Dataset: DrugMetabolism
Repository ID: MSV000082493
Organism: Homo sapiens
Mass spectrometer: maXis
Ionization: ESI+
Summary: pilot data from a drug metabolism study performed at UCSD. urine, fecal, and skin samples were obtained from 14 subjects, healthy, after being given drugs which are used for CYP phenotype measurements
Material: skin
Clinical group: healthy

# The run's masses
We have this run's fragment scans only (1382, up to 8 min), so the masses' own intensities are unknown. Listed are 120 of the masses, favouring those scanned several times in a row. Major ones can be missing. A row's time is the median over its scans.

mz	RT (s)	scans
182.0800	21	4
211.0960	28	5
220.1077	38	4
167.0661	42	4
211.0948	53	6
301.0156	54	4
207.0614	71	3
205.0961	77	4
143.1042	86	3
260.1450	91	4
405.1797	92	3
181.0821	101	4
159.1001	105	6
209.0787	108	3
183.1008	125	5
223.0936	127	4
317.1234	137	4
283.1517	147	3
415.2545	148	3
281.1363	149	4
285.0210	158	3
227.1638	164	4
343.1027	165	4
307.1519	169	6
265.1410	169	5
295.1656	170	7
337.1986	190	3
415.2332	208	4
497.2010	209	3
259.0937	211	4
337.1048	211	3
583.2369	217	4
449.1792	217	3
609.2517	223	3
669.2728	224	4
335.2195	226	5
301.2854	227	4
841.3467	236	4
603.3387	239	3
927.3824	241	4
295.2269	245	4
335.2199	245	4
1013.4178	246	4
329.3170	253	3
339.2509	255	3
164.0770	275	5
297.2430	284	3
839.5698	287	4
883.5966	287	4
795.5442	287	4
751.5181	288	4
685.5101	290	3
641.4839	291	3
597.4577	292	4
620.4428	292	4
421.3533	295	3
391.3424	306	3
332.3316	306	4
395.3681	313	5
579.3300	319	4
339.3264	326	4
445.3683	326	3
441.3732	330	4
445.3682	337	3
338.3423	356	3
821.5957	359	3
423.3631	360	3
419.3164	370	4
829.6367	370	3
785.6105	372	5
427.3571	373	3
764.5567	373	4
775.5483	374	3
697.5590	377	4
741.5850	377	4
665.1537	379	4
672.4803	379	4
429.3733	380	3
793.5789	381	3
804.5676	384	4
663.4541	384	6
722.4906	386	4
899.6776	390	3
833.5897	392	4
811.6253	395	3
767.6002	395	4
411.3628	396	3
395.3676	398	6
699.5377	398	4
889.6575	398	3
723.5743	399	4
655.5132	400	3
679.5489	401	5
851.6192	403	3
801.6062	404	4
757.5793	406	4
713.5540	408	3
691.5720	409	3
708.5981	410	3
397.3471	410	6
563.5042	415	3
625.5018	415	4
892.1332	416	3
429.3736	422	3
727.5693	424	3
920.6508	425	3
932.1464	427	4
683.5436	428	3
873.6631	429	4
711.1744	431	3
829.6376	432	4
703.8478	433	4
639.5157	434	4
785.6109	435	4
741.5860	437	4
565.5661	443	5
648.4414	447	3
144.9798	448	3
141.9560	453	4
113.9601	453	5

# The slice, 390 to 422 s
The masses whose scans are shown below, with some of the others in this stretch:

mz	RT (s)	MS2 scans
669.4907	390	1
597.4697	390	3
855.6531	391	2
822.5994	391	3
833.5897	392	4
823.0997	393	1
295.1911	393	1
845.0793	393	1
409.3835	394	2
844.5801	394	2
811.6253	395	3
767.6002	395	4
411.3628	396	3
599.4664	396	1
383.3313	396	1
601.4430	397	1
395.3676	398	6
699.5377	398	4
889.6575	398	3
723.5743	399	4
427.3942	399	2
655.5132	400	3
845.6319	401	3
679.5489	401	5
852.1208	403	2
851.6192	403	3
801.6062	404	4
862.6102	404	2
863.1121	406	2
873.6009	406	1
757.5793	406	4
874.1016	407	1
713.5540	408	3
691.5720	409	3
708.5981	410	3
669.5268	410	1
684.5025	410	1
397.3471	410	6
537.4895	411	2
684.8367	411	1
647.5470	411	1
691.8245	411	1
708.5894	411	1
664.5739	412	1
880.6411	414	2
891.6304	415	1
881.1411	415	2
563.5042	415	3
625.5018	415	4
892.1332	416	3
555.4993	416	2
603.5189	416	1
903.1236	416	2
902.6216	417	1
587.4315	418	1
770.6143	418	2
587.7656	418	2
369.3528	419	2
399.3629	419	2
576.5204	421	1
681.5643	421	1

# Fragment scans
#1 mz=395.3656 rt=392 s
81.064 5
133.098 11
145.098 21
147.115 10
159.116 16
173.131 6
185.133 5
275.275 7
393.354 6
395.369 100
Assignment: Ion formula probably C29H47+.

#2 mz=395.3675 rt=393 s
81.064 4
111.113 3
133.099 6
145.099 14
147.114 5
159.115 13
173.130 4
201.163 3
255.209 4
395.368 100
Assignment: Ion formula probably C29H47+.
Peaks: m/z 147.114 C11H15+; m/z 159.115 C12H15+; m/z 173.130 C13H17+; m/z 201.163 C15H21+ loss of C14H26; m/z 255.209 C19H27+ loss of C10H20; m/z 395.368 precursor

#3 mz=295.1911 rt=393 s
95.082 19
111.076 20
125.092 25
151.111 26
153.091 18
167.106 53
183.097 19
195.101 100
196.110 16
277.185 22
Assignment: Ion formula probably C17H27O4+.
Peaks: m/z 151.111 C10H15O+ loss of C7H12O3; m/z 153.091 C9H13O2+ loss of C8H14O2; m/z 167.106 C10H15O2+ loss of C7H12O2; m/z 195.101 C11H15O3+ loss of C6H12O

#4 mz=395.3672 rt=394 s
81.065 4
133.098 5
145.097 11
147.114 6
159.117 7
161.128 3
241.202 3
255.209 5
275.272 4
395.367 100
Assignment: Ion formula probably C29H47+.

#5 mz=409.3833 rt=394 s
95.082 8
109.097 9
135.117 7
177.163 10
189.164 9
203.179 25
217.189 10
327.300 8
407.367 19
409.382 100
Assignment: Ion formula probably C30H49+. A better scan would help confirm this.

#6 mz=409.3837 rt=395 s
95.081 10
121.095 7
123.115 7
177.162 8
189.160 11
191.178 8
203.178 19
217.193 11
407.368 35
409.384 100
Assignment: Composition C30H49+; not identified further. A better scan would help confirm this.

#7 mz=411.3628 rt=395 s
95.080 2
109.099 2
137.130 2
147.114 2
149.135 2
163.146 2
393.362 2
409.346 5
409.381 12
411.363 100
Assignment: Ion formula probably C29H47O+. A better scan would help confirm this.

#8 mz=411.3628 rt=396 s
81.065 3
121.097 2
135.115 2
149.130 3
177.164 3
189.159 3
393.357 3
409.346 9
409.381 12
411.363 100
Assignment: Ion formula probably C29H47O+. A better scan would help confirm this.

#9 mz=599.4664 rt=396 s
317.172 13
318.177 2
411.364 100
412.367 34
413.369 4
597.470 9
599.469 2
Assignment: C38H63O5+; most likely C38H62O5 as [M+H]+. No structure assigned.
Candidates for C38H62O5 [M+H]+, with the chance of each: CCC(CCC(C)C1CCC2C3C(=O)C=C4CC(OC(=O)CCCCCCCC(=O)O)CCC4(C)C3CCC12C)C(C)C (in silico), p=0.15; something else, p=0.85
Peaks: m/z 317.172 C19H25O4+; m/z 411.364 C29H47O+ loss of C9H16O4; m/z 599.469 precursor

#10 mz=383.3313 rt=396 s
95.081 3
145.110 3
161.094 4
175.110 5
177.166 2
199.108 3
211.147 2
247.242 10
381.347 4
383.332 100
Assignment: Ion formula probably C27H43O+. A better scan would help confirm this.

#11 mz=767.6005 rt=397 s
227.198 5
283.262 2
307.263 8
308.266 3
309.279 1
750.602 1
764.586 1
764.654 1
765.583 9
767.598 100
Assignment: No formula scored well. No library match.

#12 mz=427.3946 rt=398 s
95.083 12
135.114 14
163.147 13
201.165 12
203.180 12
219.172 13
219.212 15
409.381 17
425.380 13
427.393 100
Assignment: Composition C30H51O+; not identified further.
Candidates for C30H50O [M+H]+, with the chance of each: 3-Epilupeol, C=C(C)C1CCC2(C)CCC3(C)C(CCC4C5(C)CCC(O)C(C)(C)C5CCC43C)C12, p=0.07; cycloartenol, CC(C)=CCCC(C)C1CCC2(C)C3CCC4C(C)(C)C(O)CCC45CC35CCC12C, p=0.05; something else, p=0.88
Peaks: m/z 163.147 C12H19+; m/z 201.165 C15H21+; m/z 203.180 C15H23+; m/z 219.172 C15H23O+; m/z 219.212 C16H27+; m/z 409.381 C30H49+ loss of H2O; m/z 427.393 precursor

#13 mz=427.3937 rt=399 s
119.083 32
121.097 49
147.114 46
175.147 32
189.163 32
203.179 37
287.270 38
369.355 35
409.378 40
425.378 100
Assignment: Composition C30H51O+; not identified further.

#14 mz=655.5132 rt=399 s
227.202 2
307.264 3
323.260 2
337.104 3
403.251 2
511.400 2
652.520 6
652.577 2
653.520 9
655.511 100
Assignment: No formula scored well. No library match.

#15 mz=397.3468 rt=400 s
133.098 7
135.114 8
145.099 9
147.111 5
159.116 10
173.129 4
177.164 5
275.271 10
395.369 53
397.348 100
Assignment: Ion formula probably C28H45O+.

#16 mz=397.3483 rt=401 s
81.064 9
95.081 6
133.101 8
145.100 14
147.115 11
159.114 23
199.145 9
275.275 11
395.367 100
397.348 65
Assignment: Ion formula probably C28H45O+. A better scan would help confirm this.

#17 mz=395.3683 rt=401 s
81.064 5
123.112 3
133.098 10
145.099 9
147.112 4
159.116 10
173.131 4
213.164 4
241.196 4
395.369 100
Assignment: Ion formula probably C29H47+. Likely class: Steroids and steroid derivatives.
Candidates, with the chance of each: Ikshusterol, CCC(CCC(C)C1CCC2C3C(O)C=C4CC(O)CCC4(C)C3CCC12C)C(C)C as [M+H-2H2O]+, p=0.19; Stigmast-4-ene-3,6-diol, CCC(CCC(C)C1CCC2C3CC(O)C4=CC(O)CCC4(C)C3CCC12C)C(C)C as [M+H-2H2O]+, p=0.04; CCC(CCC(C)C1CCC2C3C=CC4=CC=CCC4(C)C3CCC12C)C(C)C as [M+H]+, p=0.04; something else, p=0.73
Peaks: m/z 145.099 C11H13+; m/z 159.116 C12H15+; m/z 173.131 C13H17+; m/z 213.164 C16H21+ loss of C13H26; m/z 241.196 C18H25+ loss of C11H22; m/z 395.369 precursor

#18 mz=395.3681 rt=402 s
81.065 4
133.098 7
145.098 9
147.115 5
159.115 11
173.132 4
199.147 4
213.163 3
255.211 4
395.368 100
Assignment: Ion formula probably C29H47+. Likely class: Steroids and steroid derivatives.
Candidates, with the chance of each: Ikshusterol, CCC(CCC(C)C1CCC2C3C(O)C=C4CC(O)CCC4(C)C3CCC12C)C(C)C as [M+H-2H2O]+, p=0.19; Stigmast-4-ene-3,6-diol, CCC(CCC(C)C1CCC2C3CC(O)C4=CC(O)CCC4(C)C3CCC12C)C(C)C as [M+H-2H2O]+, p=0.04; CCC(CCC(C)C1CCC2C3C=CC4=CC=CCC4(C)C3CCC12C)C(C)C as [M+H]+, p=0.04; something else, p=0.73
Peaks: m/z 147.115 C11H15+; m/z 159.115 C12H15+; m/z 173.132 C13H17+; m/z 199.147 C15H19+ loss of C14H28; m/z 213.163 C16H21+ loss of C13H26; m/z 255.211 C19H27+ loss of C10H20; m/z 395.368 precursor

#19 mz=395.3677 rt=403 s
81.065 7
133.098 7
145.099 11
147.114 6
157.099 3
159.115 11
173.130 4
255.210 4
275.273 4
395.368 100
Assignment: Ion formula probably C29H47+. Likely class: Steroids and steroid derivatives.
Candidates, with the chance of each: Ikshusterol, CCC(CCC(C)C1CCC2C3C(O)C=C4CC(O)CCC4(C)C3CCC12C)C(C)C as [M+H-2H2O]+, p=0.19; Stigmast-4-ene-3,6-diol, CCC(CCC(C)C1CCC2C3CC(O)C4=CC(O)CCC4(C)C3CCC12C)C(C)C as [M+H-2H2O]+, p=0.04; CCC(CCC(C)C1CCC2C3C=CC4=CC=CCC4(C)C3CCC12C)C(C)C as [M+H]+, p=0.04; something else, p=0.73
Peaks: m/z 145.099 C11H13+; m/z 147.114 C11H15+; m/z 157.099 C12H13+; m/z 159.115 C12H15+; m/z 173.130 C13H17+; m/z 255.210 C19H27+ loss of C10H20; m/z 275.273 C20H35+ loss of C9H12; m/z 395.368 precursor

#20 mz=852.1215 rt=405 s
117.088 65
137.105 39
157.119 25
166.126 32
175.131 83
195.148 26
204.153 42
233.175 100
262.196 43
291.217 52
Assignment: No formula scored well. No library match.

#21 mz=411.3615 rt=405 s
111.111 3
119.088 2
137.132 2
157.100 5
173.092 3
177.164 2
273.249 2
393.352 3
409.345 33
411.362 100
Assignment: Ion formula probably C29H47O+.

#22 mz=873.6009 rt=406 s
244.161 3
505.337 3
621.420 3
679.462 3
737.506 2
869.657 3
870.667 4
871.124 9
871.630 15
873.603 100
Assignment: No formula scored well. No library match.

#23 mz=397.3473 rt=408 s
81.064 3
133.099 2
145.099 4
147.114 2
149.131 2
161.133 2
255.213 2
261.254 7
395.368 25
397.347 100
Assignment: Ion formula probably C28H45O+.

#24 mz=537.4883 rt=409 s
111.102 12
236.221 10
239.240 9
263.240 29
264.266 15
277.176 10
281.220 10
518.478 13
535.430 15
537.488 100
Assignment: Ion formula probably C34H65O4+. This ion alone may not settle the call.

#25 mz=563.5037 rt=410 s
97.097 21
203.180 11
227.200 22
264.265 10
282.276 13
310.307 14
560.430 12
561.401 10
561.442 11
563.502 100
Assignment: Ion formula probably C36H67O4+.

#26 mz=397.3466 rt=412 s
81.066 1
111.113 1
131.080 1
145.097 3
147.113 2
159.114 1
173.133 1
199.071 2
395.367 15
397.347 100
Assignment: Ion formula probably C28H45O+.

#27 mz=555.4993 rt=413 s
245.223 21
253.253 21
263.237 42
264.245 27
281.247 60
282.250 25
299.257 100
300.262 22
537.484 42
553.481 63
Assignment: Ion formula probably C34H67O5+.
Peaks: m/z 245.223 C18H29+; m/z 253.253 C17H33O+; m/z 263.237 C18H31O+; m/z 281.247 C18H33O2+; m/z 299.257 C18H35O3+; m/z 537.484 C34H65O4+ loss of H2O

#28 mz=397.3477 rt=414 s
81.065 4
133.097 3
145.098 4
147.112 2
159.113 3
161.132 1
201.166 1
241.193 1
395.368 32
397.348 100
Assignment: Ion formula probably C28H45O+. A better scan would help confirm this.

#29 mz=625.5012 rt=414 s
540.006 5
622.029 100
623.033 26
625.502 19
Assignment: Composition C35H70NaO7+; not identified further. This ion alone may not settle the call. Some main peaks are unassigned, so the spectrum may be mixed.

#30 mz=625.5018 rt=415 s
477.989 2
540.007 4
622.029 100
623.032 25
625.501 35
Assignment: Composition C35H70NaO7+; not identified further. This ion alone may not settle the call. Some main peaks are unassigned, so the spectrum may be mixed.

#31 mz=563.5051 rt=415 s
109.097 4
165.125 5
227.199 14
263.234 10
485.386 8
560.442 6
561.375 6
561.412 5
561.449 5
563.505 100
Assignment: Ion formula probably C36H67O4+. A better scan would help confirm this.

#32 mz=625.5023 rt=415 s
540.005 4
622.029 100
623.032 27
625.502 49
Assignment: Composition C35H70NaO7+; not identified further. This ion alone may not settle the call. Some main peaks are unassigned, so the spectrum may be mixed.

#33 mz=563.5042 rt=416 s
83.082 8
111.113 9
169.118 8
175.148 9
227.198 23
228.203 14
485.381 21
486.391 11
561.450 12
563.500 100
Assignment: Ion formula probably C36H67O4+. A better scan would help confirm this.

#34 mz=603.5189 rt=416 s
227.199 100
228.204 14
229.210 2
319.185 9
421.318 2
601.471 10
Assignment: Tentatively CCCCCCCCCCCCCOCCOCCOCCOCCOCCOC(=O)CCCCCCCCCCC or a related isomer (C35H70O7, [M+H]+). Likely class: Fatty Acyls.
Peaks: m/z 227.199 C14H27O2+

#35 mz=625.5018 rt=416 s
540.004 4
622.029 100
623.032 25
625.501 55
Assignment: Comes out with scan 34, and the two masses fit one molecule, C35H70O7, as [M+H]+ there and [M+Na]+ here. So this ion is probably C35H70NaO7+.

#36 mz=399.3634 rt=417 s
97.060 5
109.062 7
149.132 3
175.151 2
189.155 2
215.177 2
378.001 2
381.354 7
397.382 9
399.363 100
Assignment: Ion formula probably C28H47O+. A better scan would help confirm this.

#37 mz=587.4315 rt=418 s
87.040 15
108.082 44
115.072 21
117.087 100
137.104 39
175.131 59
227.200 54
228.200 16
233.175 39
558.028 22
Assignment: Low-mass fragments fit 108.082 C7H10N+. No formula scored well. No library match.

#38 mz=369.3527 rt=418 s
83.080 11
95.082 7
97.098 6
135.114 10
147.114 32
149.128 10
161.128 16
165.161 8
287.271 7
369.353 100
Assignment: Ion formula probably C27H45+.

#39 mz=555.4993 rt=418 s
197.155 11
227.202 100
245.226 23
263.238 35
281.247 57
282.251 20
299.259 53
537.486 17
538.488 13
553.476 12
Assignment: Ion formula probably C34H67O5+.
Peaks: m/z 245.226 C18H29+; m/z 263.238 C18H31O+; m/z 281.247 C18H33O2+; m/z 299.259 C18H35O3+; m/z 537.486 C34H65O4+ loss of H2O

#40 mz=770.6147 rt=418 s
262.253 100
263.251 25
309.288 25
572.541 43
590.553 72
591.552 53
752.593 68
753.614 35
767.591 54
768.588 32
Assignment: Probably HexCer 38:2;O3, C44H83NO9, as [M+H]+.
Peaks: m/z 262.253 C18H32N+; m/z 572.541 C38H70NO2+ loss of C6H14O7; m/z 590.553 C38H72NO3+ loss of C6H12O6; m/z 591.552 C42H71O+; m/z 752.593 C44H82NO8+ loss of H2O

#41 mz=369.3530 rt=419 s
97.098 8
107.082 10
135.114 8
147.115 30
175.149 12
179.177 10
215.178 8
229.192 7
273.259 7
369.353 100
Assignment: Ion formula probably C27H45+.
Peaks: m/z 147.115 C11H15+; m/z 175.149 C13H19+ loss of C14H26; m/z 179.177 C13H23+ loss of C14H22; m/z 215.178 C16H23+ loss of C11H22; m/z 229.192 C17H25+ loss of C10H20; m/z 273.259 C20H33+ loss of C7H12; m/z 369.353 precursor

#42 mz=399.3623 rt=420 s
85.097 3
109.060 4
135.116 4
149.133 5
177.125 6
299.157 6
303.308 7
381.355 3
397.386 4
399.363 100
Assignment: Ion formula probably C28H47O+. A better scan would help confirm this.

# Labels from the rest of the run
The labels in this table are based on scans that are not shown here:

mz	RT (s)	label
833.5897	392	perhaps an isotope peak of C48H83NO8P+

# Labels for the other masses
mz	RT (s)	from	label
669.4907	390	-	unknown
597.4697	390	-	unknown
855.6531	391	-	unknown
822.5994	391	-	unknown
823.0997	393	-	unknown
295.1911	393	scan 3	tentatively C17H27O4+
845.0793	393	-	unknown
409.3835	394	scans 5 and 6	tentatively C30H49+
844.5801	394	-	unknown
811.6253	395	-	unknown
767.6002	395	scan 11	unknown
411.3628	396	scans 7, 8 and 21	tentatively C29H47O+
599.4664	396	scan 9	probably C38H62O5 [M+H]+
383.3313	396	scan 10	tentatively C27H43O+
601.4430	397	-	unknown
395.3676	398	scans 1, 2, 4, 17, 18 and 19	tentatively C29H47+
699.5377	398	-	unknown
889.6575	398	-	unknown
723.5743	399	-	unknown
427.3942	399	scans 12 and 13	C30H51O+
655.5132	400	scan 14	unknown
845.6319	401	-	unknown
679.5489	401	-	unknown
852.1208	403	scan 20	unknown
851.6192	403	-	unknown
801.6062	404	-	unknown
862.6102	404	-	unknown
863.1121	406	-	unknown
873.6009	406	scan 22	unknown
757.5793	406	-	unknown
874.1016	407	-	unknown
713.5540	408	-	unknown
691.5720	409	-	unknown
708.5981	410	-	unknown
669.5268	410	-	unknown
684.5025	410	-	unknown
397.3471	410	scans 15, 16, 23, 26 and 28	tentatively C28H45O+
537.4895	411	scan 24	tentatively C34H65O4+
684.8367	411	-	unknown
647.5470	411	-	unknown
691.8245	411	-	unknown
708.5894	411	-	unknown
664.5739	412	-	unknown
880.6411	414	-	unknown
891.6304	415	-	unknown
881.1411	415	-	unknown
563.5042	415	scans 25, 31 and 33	tentatively C36H67O4+
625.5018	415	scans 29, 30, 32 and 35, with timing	probably [M+Na]+ of the molecule that gives 603.5189 (C35H70O7), usually a lab contaminant
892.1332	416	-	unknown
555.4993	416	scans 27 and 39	tentatively C34H67O5+
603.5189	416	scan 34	tentatively CCCCCCCCCCCCCOCCOCCOCCOCCOCCOC(=O)CCCCCCCCCCC or an isomer, C35H70O7 [M+H]+, usually a lab contaminant
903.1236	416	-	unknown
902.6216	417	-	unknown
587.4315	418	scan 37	unknown
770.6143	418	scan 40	likely HexCer 38:2;O3, C44H83NO9 [M+H]+
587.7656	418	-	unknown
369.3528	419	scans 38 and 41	tentatively C27H45+
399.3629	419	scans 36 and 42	tentatively C28H47O+
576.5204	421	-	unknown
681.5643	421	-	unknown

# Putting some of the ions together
- At 416 s, 2 masses probably come from one molecule, tentatively CCCCCCCCCCCCCOCCOCCOCCOCCOCCOC(=O)CCCCCCCCCCC or an isomer (C35H70O7), usually a lab contaminant: 603.5189 [M+H]+ and 625.5018 [M+Na]+.